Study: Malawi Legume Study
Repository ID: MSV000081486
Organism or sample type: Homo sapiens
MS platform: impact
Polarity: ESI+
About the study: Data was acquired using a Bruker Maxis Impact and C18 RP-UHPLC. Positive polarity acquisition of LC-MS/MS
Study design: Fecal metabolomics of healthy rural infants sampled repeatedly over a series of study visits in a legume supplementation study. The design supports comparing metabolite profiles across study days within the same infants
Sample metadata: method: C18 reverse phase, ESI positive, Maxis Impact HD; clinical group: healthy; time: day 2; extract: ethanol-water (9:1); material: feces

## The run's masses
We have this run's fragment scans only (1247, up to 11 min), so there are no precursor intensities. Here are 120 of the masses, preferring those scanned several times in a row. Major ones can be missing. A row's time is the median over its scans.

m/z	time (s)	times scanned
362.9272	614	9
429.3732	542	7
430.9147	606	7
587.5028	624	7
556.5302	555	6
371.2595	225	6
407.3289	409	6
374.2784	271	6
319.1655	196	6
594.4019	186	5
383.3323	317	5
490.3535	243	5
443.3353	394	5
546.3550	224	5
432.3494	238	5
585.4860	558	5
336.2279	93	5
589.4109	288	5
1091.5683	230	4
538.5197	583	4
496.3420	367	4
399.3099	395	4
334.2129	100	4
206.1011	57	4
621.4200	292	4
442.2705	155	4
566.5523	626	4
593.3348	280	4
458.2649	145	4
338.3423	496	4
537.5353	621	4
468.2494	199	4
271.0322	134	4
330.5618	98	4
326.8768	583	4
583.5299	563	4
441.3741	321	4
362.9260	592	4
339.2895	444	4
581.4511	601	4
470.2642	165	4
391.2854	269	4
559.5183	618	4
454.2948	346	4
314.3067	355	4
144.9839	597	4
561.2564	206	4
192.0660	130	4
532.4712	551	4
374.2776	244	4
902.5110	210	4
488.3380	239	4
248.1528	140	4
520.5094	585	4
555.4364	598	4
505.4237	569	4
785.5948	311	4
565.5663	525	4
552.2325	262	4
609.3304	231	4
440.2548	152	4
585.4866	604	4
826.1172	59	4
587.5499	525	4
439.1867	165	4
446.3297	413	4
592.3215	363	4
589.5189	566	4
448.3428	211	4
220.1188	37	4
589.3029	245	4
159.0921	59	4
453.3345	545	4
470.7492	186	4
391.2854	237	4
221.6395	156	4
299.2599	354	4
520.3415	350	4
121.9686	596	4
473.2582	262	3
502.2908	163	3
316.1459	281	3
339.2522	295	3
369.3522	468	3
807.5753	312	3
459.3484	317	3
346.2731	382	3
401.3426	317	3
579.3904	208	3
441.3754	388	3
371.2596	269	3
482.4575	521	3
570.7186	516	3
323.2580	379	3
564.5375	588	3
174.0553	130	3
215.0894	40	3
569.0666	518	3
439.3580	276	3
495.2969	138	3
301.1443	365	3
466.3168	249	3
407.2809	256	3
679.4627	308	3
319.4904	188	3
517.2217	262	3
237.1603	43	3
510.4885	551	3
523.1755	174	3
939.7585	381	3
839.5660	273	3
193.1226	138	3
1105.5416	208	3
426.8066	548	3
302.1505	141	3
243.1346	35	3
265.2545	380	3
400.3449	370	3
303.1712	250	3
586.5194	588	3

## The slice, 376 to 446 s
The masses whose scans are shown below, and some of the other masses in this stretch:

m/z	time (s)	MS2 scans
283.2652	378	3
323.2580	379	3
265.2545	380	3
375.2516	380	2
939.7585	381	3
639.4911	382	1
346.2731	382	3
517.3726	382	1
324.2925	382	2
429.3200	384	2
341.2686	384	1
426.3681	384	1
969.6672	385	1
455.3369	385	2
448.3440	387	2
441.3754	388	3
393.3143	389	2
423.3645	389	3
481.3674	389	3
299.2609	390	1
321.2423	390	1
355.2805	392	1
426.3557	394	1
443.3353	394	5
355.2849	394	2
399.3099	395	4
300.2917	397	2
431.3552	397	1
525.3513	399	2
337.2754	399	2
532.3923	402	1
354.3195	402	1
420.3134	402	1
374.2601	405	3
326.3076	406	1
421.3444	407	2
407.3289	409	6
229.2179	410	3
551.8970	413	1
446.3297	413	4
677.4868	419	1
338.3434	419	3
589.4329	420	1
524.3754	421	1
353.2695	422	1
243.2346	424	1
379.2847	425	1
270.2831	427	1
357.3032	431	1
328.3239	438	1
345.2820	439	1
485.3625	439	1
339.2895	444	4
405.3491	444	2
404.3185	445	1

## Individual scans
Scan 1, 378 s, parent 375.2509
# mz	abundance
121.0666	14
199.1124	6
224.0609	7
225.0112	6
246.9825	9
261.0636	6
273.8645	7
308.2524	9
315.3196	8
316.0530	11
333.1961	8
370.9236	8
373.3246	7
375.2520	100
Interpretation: Tentative composition C21H36NaO4+. Another ion of the same compound would help confirm this.

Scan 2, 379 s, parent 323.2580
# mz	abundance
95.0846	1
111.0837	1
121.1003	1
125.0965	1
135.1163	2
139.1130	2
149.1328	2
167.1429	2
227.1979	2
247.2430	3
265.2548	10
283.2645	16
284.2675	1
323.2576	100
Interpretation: Tentative composition C18H36NaO3+.
Fragment ions: 323.2576: C18H36NaO3+ (precursor) | 283.2645: C18H35O2+ loss of HNaO | 265.2548: C18H33O+ | 247.2430: C18H31+ | 167.1429: C11H19O+ | 149.1328: C11H17+ | 139.1130: C9H15O+ | 135.1163: C10H15+ | 125.0965: C8H13O+

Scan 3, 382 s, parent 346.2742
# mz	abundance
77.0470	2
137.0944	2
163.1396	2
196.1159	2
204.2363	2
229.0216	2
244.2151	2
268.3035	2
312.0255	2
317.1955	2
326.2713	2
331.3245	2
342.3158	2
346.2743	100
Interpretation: Tentative composition C22H36NO2+. A better scan would help confirm this.

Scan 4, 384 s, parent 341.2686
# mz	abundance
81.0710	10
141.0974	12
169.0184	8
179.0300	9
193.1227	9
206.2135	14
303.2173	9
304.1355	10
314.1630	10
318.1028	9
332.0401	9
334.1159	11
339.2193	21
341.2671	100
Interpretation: Tentative composition C20H37O4+. A better scan would help confirm this.

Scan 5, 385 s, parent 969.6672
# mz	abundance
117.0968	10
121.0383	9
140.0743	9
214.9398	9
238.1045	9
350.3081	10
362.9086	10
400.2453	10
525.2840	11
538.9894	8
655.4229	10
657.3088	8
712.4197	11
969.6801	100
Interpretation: Tentative composition C48H98NaO17+. Another ion of the same compound would help confirm this.

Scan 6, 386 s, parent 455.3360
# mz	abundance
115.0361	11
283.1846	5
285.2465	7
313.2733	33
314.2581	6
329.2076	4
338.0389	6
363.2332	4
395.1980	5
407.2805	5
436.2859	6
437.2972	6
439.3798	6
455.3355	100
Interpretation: Tentative composition C24H48NaO6+. A better scan would help confirm this.

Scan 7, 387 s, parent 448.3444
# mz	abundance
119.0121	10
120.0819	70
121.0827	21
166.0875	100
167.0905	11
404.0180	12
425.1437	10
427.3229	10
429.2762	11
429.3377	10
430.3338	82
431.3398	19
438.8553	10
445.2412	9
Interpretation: Ion formula C27H46NO4+; adduct and structure open. A better scan would help confirm this.
Fragment ions: 430.3338: C27H44NO3+ loss of H2O | 166.0875: C9H12NO2+ | 120.0819: C8H10N+

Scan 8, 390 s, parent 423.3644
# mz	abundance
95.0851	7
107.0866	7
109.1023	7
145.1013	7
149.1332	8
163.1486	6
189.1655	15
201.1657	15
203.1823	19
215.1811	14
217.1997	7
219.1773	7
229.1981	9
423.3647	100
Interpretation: Tentative composition C30H47O+.

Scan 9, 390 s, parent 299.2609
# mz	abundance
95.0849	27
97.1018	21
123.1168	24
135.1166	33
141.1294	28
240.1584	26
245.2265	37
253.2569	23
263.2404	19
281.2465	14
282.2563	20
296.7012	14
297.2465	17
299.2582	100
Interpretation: Tentative composition C18H35O3+. A better scan would help confirm this.

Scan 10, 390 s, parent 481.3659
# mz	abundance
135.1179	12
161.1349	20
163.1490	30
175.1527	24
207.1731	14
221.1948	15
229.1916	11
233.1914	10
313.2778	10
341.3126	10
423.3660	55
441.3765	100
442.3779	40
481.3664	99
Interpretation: Likely formula C30H50O3 ([M+Na]+, ion C30H50NaO3+). A better scan would help confirm this.
Fragment ions: 481.3664: C30H50NaO3+ (precursor) | 441.3765: C30H49O2+ loss of HNaO | 423.3660: C30H47O+ | 233.1914: C16H25O+ | 207.1731: C12H24NaO+ | 163.1490: C12H19+ | 135.1179: C10H15+

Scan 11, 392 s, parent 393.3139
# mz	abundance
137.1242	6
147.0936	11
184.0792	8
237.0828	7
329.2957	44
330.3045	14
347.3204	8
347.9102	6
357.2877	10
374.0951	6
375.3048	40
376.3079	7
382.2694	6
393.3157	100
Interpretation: Precursor loses H2O to 375.3048. Tentative formulas, best first: C21H46O4P+ 0.45. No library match.

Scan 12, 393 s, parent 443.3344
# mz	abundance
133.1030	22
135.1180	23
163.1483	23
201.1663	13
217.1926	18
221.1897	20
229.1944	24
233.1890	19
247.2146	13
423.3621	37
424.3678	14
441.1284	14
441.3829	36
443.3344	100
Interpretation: Tentative composition C23H48NaO6+. Another ion of the same compound would help confirm this.

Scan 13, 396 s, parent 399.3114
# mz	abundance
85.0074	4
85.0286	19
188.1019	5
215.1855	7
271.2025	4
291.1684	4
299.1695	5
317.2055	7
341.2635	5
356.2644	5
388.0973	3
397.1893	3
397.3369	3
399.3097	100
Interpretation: Low-mass fragments fit 85.0286 C4H5O2+. Formula: undetermined. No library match.

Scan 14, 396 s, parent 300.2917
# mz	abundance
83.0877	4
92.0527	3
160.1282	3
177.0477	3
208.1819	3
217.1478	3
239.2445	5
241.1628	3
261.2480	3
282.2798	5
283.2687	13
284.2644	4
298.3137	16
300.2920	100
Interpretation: Ion formula C18H38NO2+; adduct and structure open.

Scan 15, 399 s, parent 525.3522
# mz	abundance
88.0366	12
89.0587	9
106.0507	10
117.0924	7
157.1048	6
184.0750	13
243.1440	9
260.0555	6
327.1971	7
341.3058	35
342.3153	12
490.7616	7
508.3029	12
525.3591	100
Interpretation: Low-mass fragments fit 117.0924 C6H13O2+, 106.0507 C3H8NO3+. Formula: undetermined. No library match.

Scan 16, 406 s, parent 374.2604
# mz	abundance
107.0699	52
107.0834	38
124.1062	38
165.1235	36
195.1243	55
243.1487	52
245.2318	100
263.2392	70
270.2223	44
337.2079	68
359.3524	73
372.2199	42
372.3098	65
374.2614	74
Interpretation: Low-mass fragments fit 165.1235 C6H17N2O3+, 107.0699 C4H11O3+. Formula: undetermined. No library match.

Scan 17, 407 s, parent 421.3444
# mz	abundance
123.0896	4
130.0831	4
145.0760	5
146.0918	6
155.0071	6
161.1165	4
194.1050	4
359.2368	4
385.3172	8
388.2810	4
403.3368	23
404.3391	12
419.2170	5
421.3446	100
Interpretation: Low-mass fragments fit 146.0918 C5H12N3O2+, 145.0760 C9H9N2+. Formula: undetermined. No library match.

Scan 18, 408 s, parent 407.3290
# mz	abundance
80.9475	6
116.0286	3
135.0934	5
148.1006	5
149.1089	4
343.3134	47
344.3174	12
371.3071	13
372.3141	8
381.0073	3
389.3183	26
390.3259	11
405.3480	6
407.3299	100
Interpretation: Precursor loses H2O to 389.3183, 2 H2O to 371.3071, CH2O2 + H2O to 343.3134. Tentative formulas, best first: C24H43N2O3+ 0.55; C22H48O4P+ 0.29. Top candidate: [M+H]+ of C24H42N2O3. Assuming C24H43N2O3+: assigned product ions: 389.3183 C24H41N2O2+, 371.3071 C24H39N2O+, 343.3134 C23H39N2+, 149.1089 C9H13N2+. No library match.

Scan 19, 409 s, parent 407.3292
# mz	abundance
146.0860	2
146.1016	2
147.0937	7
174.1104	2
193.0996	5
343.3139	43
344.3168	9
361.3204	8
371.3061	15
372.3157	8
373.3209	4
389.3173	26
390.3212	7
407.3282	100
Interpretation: Precursor loses H2O to 389.3173, CH2O2 + H2O to 343.3139. Tentative formulas, best first: C24H43N2O3+ 0.79; C22H48O4P+ 0.20. Top candidate: [M+H]+ of C24H42N2O3. Assuming C24H43N2O3+: assigned product ions: 389.3173 C24H41N2O2+, 371.3061 C24H39N2O+, 361.3204 C23H41N2O+, 343.3139 C23H39N2+. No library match.

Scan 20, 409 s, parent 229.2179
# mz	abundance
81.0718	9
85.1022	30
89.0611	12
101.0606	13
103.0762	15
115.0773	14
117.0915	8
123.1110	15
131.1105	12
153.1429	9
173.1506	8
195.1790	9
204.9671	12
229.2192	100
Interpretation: Low-mass fragments fit 103.0762 C5H11O2+, 101.0606 C5H9O2+, 89.0611 C4H9O2+, 85.1022 C6H13+. Often a marker: 89.0611 (polyethylene glycol unit); isomers are possible. Formula: undetermined. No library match.

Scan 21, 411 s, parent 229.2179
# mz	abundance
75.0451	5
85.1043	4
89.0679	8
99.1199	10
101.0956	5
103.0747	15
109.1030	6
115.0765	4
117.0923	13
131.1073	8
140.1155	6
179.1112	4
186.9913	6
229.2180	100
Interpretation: Ion formula C14H29O2+; adduct and structure open. A better scan would help confirm this.

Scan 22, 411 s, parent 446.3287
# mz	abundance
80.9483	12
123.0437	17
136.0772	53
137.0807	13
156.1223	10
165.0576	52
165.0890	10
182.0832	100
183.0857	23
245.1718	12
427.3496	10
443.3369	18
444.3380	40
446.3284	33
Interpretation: Ion formula C27H44NO4+; adduct and structure open. Some main peaks are unassigned, so the spectrum may be mixed.

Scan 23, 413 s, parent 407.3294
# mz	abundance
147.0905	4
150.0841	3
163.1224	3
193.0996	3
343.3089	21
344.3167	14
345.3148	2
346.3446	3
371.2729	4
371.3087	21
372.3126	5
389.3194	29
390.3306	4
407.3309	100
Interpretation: Precursor loses H2O to 389.3194, 2 H2O to 371.3087. Tentative formulas, best first: C24H43N2O3+ 0.41. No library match.

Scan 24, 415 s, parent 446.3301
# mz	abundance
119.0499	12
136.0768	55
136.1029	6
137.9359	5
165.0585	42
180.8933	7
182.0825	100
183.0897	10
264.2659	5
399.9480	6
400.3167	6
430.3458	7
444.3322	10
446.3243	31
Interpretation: Ion formula C27H44NO4+; adduct and structure open. Class: Carboxylic acids and derivatives. A better scan would help confirm this.
Fragment ions: 446.3243: C27H44NO4+ (precursor) | 183.0897: C9H13NO3+• | 182.0825: C9H12NO3+ | 165.0585: C12H7N+• | 136.0768: C8H10NO+ | 119.0499: C8H7O+

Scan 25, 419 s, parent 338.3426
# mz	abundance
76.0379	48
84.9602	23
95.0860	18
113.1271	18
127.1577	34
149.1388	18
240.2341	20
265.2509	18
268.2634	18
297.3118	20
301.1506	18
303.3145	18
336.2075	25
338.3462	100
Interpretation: Tentative composition C22H44NO+. A better scan would help confirm this.

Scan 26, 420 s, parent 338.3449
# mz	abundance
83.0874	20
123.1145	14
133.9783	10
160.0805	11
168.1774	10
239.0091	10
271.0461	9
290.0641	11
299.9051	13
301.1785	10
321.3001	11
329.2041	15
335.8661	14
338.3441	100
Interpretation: Tentative composition C22H44NO+. A better scan would help confirm this.

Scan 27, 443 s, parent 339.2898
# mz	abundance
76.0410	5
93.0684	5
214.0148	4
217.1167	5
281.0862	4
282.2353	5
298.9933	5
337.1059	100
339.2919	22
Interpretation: Tentative composition C21H39O3+. A better scan would help confirm this. Some main peaks are unassigned, so the spectrum may be mixed.

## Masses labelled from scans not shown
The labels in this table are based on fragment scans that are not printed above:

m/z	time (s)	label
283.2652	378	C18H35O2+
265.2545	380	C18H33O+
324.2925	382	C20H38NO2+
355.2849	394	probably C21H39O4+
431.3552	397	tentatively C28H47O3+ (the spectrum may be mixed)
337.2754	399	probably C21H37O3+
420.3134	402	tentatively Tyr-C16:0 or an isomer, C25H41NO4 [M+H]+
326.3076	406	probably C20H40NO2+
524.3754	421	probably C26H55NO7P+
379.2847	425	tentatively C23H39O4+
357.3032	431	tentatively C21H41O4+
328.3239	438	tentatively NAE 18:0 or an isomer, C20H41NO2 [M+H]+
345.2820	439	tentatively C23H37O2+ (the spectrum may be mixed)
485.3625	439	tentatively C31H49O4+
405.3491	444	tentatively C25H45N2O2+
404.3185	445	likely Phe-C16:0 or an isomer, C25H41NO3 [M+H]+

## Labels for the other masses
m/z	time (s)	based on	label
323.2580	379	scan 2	tentatively C18H36NaO3+
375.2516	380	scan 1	tentatively C21H36NaO4+
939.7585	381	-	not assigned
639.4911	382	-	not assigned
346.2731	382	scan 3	tentatively C22H36NO2+
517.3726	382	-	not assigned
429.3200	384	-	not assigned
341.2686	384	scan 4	tentatively C20H37O4+
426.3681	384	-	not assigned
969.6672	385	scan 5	tentatively C48H98NaO17+
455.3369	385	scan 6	tentatively C24H48NaO6+
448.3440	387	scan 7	probably C27H46NO4+
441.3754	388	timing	probably [M+H-H2O]+ of the molecule that gives 481.3674 (C30H50O3)
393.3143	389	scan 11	not assigned
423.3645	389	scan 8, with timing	probably [M+H-2H2O]+ of the molecule that gives 481.3674 (C30H50O3)
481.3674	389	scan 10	probably C30H50O3 [M+Na]+
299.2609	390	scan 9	tentatively C18H35O3+
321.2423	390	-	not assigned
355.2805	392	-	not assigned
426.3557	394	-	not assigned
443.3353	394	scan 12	tentatively C23H48NaO6+
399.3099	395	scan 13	not assigned
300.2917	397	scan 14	probably C18H38NO2+
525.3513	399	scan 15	not assigned
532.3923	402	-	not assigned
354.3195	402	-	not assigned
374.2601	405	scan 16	not assigned
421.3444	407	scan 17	not assigned
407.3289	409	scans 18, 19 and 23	not assigned
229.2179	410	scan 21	probably C14H29O2+
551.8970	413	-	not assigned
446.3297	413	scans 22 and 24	probably C27H44NO4+ (the spectrum may be mixed)
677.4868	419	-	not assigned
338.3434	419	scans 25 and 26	tentatively C22H44NO+
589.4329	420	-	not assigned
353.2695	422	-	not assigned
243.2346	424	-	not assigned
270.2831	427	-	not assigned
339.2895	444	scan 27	tentatively C21H39O3+ (the spectrum may be mixed)

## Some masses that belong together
- At 389 s, 3 masses probably come from one molecule, C30H50O3: 481.3674 [M+Na]+, 441.3754 [M+H-H2O]+ and 423.3645 [M+H-2H2O]+.